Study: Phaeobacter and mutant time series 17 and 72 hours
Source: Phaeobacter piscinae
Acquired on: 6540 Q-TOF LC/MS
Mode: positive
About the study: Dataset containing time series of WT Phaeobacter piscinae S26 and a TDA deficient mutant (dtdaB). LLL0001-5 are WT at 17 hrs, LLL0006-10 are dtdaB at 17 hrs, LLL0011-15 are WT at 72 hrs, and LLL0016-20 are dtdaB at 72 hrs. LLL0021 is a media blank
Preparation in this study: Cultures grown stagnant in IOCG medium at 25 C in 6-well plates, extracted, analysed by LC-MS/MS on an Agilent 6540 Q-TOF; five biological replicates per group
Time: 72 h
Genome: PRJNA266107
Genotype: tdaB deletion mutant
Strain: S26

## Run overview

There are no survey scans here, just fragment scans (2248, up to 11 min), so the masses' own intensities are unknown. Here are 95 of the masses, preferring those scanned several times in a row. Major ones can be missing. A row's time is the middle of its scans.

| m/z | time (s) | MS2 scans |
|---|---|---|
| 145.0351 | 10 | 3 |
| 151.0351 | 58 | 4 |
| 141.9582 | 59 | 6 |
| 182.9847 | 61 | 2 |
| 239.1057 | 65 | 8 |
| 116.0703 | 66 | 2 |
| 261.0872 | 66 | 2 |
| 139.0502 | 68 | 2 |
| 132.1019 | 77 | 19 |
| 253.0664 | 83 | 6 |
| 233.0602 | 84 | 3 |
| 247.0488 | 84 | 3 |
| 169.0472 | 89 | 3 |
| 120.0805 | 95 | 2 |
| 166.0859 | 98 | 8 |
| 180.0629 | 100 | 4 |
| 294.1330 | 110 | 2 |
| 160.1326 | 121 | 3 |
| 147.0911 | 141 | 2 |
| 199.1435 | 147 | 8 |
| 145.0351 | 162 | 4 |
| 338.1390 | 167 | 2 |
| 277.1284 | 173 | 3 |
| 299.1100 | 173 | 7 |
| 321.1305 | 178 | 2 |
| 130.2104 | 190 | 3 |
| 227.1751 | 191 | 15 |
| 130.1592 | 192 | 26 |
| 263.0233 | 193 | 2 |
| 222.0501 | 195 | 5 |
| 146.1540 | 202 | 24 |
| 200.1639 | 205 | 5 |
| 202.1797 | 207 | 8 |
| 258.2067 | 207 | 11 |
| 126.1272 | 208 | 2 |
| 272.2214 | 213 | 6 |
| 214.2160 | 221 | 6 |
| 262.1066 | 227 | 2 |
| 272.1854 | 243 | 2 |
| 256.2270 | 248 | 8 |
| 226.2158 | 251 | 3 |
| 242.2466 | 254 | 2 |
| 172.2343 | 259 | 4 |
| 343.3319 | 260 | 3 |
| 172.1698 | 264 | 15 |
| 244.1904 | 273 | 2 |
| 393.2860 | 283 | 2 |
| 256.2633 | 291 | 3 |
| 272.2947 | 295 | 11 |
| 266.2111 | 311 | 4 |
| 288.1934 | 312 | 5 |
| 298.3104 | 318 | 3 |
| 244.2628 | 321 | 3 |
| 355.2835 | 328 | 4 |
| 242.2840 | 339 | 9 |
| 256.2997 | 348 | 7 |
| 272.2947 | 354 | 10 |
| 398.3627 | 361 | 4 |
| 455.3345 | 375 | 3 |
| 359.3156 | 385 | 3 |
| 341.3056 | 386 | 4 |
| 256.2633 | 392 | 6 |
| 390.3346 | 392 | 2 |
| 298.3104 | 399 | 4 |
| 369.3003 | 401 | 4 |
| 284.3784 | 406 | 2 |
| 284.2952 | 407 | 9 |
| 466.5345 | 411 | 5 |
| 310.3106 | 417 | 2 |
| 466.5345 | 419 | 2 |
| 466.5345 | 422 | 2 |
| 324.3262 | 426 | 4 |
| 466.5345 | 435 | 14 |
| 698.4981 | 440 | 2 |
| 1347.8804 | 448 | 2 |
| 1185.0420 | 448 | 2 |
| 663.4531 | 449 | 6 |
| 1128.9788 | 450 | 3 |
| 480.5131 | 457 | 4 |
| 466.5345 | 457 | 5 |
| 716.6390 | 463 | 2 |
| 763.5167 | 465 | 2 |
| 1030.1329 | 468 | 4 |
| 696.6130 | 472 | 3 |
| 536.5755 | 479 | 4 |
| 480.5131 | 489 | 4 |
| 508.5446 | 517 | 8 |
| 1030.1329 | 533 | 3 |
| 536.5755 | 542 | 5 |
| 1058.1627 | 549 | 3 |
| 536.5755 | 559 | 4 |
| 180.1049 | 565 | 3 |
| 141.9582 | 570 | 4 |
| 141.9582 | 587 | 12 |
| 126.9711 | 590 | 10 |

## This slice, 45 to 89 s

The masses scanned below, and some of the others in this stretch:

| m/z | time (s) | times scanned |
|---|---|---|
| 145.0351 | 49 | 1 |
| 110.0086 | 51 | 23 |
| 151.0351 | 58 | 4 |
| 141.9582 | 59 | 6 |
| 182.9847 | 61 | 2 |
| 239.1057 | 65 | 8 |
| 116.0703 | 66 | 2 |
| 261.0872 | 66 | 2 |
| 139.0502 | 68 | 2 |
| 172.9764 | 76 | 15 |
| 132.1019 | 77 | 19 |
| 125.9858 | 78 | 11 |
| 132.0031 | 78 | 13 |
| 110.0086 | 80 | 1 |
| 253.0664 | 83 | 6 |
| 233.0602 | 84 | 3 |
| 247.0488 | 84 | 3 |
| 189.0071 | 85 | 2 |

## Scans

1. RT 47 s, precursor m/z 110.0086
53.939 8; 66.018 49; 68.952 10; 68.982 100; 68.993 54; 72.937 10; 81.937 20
Ion formula probably CH4NO5+. Much of the strong signal is not assigned to this ion.

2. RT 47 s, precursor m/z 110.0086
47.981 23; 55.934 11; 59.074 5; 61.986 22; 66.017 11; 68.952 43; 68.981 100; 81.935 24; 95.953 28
Reads as inorganic or metal-containing ion. (p = 0.80)

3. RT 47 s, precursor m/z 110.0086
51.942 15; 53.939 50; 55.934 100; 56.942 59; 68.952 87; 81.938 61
Reads as inorganic or metal-containing ion. (p = 0.80)

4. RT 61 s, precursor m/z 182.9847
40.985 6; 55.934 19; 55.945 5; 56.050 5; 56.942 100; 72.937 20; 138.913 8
Reads as inorganic or metal-containing ion. (p = 0.80)

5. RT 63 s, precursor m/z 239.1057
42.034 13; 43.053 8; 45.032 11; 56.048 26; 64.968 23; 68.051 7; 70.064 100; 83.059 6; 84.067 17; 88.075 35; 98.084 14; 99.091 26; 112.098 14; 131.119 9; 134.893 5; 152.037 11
Level 3: C8H18N2O4S | [M+H]+ | 4-(2-Hydroxyethyl)-1-piperazineethanesulfonic acid or isomer | O=S(=O)([O-])CCN1CC[NH+](CCO)CC1.
Assigned peaks:
152.037 = C4H10NO3S+ (loss of C4H9NO)
131.119 = C6H15N2O+
99.091 = C5H11N2+
88.075 = C4H10NO+
70.064 = C4H8N+
64.968 = HO2S+
42.034 = C2H4N+

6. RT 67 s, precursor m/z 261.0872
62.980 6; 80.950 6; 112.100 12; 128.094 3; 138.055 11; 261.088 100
Appears at about the same time as scan 5, and together they fit one molecule, C8H18N2O4S, as [M+H]+ there and [M+Na]+ here. Likely 4-(2-Hydroxyethyl)-1-piperazineethanesulfonic acid, O=S(=O)(O)CCN1CCN(CCO)CC1 (C8H18N2O4S, [M+Na]+). Another ion of the same compound would help confirm this. (p = 0.78).
Assigned peaks:
261.088 = precursor
138.055 = C7H8NO2+

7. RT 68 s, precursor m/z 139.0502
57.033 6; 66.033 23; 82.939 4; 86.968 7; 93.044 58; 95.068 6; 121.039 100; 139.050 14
Likely Urocanic acid, O=C(O)C=Cc1cnc[nH]1 (C6H6N2O2, [M+H]+). (p = 0.76).
Candidates for C6H6N2O2 [M+H]+, with the chance of each:
Urocanic acid, O=C(O)C=Cc1cnc[nH]1: 0.76
not listed: 0.24
Assigned peaks:
139.050 = precursor
121.039 = C6H5N2O+ (loss of H2O)
93.044 = C5H5N2+ (loss of CH2O2)
66.033 = C4H4N+ (loss of C2H3NO2)
57.033 = C3H5O+ (loss of C3H2N2O)

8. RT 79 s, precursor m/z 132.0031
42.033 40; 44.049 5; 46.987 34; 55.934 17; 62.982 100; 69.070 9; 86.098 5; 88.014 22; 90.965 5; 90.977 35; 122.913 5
Reads as inorganic or metal-containing ion. (p = 0.80)

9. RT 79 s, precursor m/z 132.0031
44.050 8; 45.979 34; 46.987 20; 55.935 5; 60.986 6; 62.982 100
Reads as inorganic or metal-containing ion. (p = 0.80)

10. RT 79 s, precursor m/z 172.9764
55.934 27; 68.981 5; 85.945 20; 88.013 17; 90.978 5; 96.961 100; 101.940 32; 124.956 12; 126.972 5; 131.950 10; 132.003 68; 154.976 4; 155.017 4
Reads as inorganic or metal-containing ion. (p = 0.80)

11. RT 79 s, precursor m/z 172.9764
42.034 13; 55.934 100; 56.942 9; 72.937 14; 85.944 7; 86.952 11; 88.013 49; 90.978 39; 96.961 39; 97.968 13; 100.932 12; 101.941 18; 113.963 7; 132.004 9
Reads as inorganic or metal-containing ion. (p = 0.80)

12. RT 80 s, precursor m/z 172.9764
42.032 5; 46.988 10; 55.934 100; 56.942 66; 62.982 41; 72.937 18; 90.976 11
Reads as inorganic or metal-containing ion. (p = 0.80)

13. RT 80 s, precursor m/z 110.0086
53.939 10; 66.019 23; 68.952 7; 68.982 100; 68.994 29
Ion formula probably CH4NO5+. Much of the strong signal is not assigned to this ion.

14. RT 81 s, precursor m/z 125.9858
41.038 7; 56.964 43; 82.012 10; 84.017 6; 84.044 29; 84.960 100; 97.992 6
Reads as inorganic or metal-containing ion. (p = 0.80)

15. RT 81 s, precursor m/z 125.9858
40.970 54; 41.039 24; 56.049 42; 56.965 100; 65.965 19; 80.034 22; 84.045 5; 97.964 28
Reads as inorganic or metal-containing ion. (p = 0.80)

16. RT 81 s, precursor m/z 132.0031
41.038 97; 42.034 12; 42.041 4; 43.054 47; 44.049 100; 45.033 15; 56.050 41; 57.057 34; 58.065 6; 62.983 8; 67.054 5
Probably not a sample metabolite as such: salt cluster ion, C3H4NO2Na2+. This scan alone may not settle the call. (p = 0.95)

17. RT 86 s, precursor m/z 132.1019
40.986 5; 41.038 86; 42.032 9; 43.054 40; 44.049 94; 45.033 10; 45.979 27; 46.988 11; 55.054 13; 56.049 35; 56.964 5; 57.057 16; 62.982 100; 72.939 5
Tentatively Leucine, CC(C)CC(N)C(=O)O or a related isomer (C6H13NO2, [M+H]+). (p = 0.65). Likely class: Carboxylic acids and derivatives.
Assigned peaks:
56.049 = C3H6N+ (loss of C3H8O2)
55.054 = C4H7+ (loss of C2H7NO2)
45.033 = C2H5O+ (loss of C4H9NO)
44.049 = C2H6N+ (loss of C4H8O2)
43.054 = C3H7+ (loss of C3H7NO2)
41.038 = C3H5+ (loss of C3H9NO2)

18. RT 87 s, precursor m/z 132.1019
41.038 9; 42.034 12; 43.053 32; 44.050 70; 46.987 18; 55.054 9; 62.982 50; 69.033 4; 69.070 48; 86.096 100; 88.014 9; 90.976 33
Tentatively Leucine, CC(C)CC(N)C(=O)O or a related isomer (C6H13NO2, [M+H]+). (p = 0.54). Likely class: Carboxylic acids and derivatives.
Assigned peaks:
86.096 = C5H12N+ (loss of CH2O2)
69.070 = C5H9+ (loss of CH5NO2)
69.033 = C4H5O+
55.054 = C4H7+ (loss of C2H7NO2)
44.050 = C2H6N+ (loss of C4H8O2)
43.053 = C3H7+ (loss of C3H7NO2)
42.034 = C2H4N+ (loss of C4H10O2)
41.038 = C3H5+ (loss of C3H9NO2)

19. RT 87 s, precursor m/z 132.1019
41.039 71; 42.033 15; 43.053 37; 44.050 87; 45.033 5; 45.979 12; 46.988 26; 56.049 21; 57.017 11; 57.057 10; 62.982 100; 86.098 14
Tentatively Leucine, CC(C)CC(N)C(=O)O or a related isomer (C6H13NO2, [M+H]+). (p = 0.65). Likely class: Carboxylic acids and derivatives.
Assigned peaks:
56.049 = C3H6N+ (loss of C3H8O2)
45.033 = C2H5O+ (loss of C4H9NO)
44.050 = C2H6N+ (loss of C4H8O2)
43.053 = C3H7+ (loss of C3H7NO2)
42.033 = C2H4N+ (loss of C4H10O2)
41.039 = C3H5+ (loss of C3H9NO2)

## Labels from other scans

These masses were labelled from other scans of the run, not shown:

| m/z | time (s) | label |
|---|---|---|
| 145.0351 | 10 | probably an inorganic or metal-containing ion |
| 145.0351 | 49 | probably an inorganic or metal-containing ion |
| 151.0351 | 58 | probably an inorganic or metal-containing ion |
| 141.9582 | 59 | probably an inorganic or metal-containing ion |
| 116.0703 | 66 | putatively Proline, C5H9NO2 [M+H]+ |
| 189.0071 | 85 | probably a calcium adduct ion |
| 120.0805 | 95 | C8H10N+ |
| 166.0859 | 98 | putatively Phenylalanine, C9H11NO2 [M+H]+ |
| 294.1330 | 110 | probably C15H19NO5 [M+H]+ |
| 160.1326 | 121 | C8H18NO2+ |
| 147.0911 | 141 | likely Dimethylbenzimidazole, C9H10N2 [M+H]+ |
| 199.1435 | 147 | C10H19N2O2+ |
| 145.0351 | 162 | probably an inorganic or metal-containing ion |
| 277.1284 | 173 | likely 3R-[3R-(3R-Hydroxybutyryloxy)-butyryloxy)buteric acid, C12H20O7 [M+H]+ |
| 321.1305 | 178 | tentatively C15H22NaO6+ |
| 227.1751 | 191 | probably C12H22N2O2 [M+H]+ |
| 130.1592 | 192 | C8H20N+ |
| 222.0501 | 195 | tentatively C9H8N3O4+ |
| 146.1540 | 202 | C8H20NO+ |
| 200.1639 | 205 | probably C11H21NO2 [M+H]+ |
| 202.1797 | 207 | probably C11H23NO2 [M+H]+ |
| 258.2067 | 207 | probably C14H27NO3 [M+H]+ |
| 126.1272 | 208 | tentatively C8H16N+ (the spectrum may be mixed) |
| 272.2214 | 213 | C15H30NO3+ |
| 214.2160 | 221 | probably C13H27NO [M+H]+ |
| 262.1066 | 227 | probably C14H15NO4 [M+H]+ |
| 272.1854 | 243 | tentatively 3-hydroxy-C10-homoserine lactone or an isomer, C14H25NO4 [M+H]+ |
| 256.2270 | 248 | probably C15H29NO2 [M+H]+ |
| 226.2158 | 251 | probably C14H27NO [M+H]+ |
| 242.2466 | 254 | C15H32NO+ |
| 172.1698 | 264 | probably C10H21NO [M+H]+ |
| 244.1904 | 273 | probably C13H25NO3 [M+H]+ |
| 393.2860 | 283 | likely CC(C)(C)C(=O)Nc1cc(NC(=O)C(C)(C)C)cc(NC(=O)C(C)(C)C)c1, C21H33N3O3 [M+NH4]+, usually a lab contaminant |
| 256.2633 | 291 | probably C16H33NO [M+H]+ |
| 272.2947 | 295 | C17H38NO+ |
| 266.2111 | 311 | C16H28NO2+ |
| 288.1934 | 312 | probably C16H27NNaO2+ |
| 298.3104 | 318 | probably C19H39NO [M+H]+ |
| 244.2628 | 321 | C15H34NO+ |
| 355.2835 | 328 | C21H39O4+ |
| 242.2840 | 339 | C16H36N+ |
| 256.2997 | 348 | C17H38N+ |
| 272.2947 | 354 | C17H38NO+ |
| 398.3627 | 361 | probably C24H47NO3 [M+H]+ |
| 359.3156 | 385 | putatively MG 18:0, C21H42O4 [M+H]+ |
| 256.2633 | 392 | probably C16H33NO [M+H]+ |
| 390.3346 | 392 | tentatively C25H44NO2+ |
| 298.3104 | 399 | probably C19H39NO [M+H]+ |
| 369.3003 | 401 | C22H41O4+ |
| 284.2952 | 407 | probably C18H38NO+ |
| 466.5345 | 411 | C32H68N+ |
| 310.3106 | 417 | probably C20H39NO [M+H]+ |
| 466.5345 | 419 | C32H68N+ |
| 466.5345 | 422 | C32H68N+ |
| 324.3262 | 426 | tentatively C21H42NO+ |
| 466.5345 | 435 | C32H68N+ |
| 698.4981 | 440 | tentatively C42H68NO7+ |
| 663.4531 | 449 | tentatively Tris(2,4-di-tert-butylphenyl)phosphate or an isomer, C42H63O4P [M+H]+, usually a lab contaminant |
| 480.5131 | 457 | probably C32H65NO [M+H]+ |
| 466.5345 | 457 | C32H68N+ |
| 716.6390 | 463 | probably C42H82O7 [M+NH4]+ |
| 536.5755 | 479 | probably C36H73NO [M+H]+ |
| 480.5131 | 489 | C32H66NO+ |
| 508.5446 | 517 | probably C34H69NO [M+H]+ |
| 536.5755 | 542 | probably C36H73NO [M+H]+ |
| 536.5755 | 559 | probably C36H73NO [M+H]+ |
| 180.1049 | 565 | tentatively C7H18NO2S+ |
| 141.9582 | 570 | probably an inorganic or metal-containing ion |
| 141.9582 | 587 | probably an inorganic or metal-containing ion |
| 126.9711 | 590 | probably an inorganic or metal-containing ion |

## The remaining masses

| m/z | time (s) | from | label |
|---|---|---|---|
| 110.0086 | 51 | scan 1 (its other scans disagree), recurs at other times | tentatively CH4NO5+ (the spectrum may be mixed) (perhaps background, or a peak's tail) |
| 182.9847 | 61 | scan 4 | probably an inorganic or metal-containing ion |
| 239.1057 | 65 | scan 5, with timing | probably [M+H]+ of the molecule that gives 261.0872 (C8H18N2O4S), usually a lab contaminant |
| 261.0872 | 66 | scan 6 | likely 4-(2-Hydroxyethyl)-1-piperazineethanesulfonic acid, C8H18N2O4S [M+Na]+, usually a lab contaminant |
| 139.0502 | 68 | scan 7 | likely Urocanic acid, C6H6N2O2 [M+H]+ |
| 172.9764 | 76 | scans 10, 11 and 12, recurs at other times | probably an inorganic or metal-containing ion (perhaps background, or a peak's tail) |
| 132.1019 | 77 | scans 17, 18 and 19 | tentatively Leucine or an isomer, C6H13NO2 [M+H]+ |
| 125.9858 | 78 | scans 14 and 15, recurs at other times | probably an inorganic or metal-containing ion (perhaps background, or a peak's tail) |
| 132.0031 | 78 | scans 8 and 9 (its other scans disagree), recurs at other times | probably an inorganic or metal-containing ion (perhaps background, or a peak's tail) |
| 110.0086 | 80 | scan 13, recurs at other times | tentatively CH4NO5+ (the spectrum may be mixed) (perhaps background, or a peak's tail) |
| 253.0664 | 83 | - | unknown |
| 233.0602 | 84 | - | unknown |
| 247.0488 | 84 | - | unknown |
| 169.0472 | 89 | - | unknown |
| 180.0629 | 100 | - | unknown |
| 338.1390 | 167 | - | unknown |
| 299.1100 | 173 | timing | probably [M+Na]+ of the molecule that gives 277.1284 (C12H20O7) |
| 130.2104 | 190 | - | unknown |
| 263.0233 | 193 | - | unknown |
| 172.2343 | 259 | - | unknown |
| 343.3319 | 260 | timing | probably [2M+H]+ of the molecule that gives 172.1698 (C10H21NO) |
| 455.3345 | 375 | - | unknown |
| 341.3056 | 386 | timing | probably [M+H-H2O]+ of the molecule that gives 359.3156 (putatively MG 18:0) |
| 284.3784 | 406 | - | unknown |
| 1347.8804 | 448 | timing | probably [2M+Na]+ of the molecule that gives 663.4531 (tentatively Tris(2,4-di-tert-butylphenyl)phosphate or an isomer), usually a lab contaminant |
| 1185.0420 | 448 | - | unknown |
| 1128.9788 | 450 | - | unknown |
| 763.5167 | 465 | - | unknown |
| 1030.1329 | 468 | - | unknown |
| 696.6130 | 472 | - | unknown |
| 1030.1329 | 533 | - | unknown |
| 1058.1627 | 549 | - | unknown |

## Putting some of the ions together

- At 66 s, 2 masses probably come from one molecule, likely 4-(2-Hydroxyethyl)-1-piperazineethanesulfonic acid (C8H18N2O4S), usually a lab contaminant: 261.0872 [M+Na]+ and 239.1057 [M+H]+.
- At 173 s, 2 masses probably come from one molecule, likely 3R-[3R-(3R-Hydroxybutyryloxy)-butyryloxy)buteric acid (C12H20O7): 277.1284 [M+H]+ and 299.1100 [M+Na]+.
- At 264 s, 2 masses probably come from one molecule, C10H21NO: 172.1698 [M+H]+ and 343.3319 [2M+H]+.
- At 385 s, 2 masses probably come from one molecule, putatively MG 18:0 (C21H42O4): 359.3156 [M+H]+ and 341.3056 [M+H-H2O]+.
- At 449 s, 2 masses probably come from one molecule, tentatively Tris(2,4-di-tert-butylphenyl)phosphate or an isomer (C42H63O4P), usually a lab contaminant: 663.4531 [M+H]+ and 1347.8804 [2M+Na]+.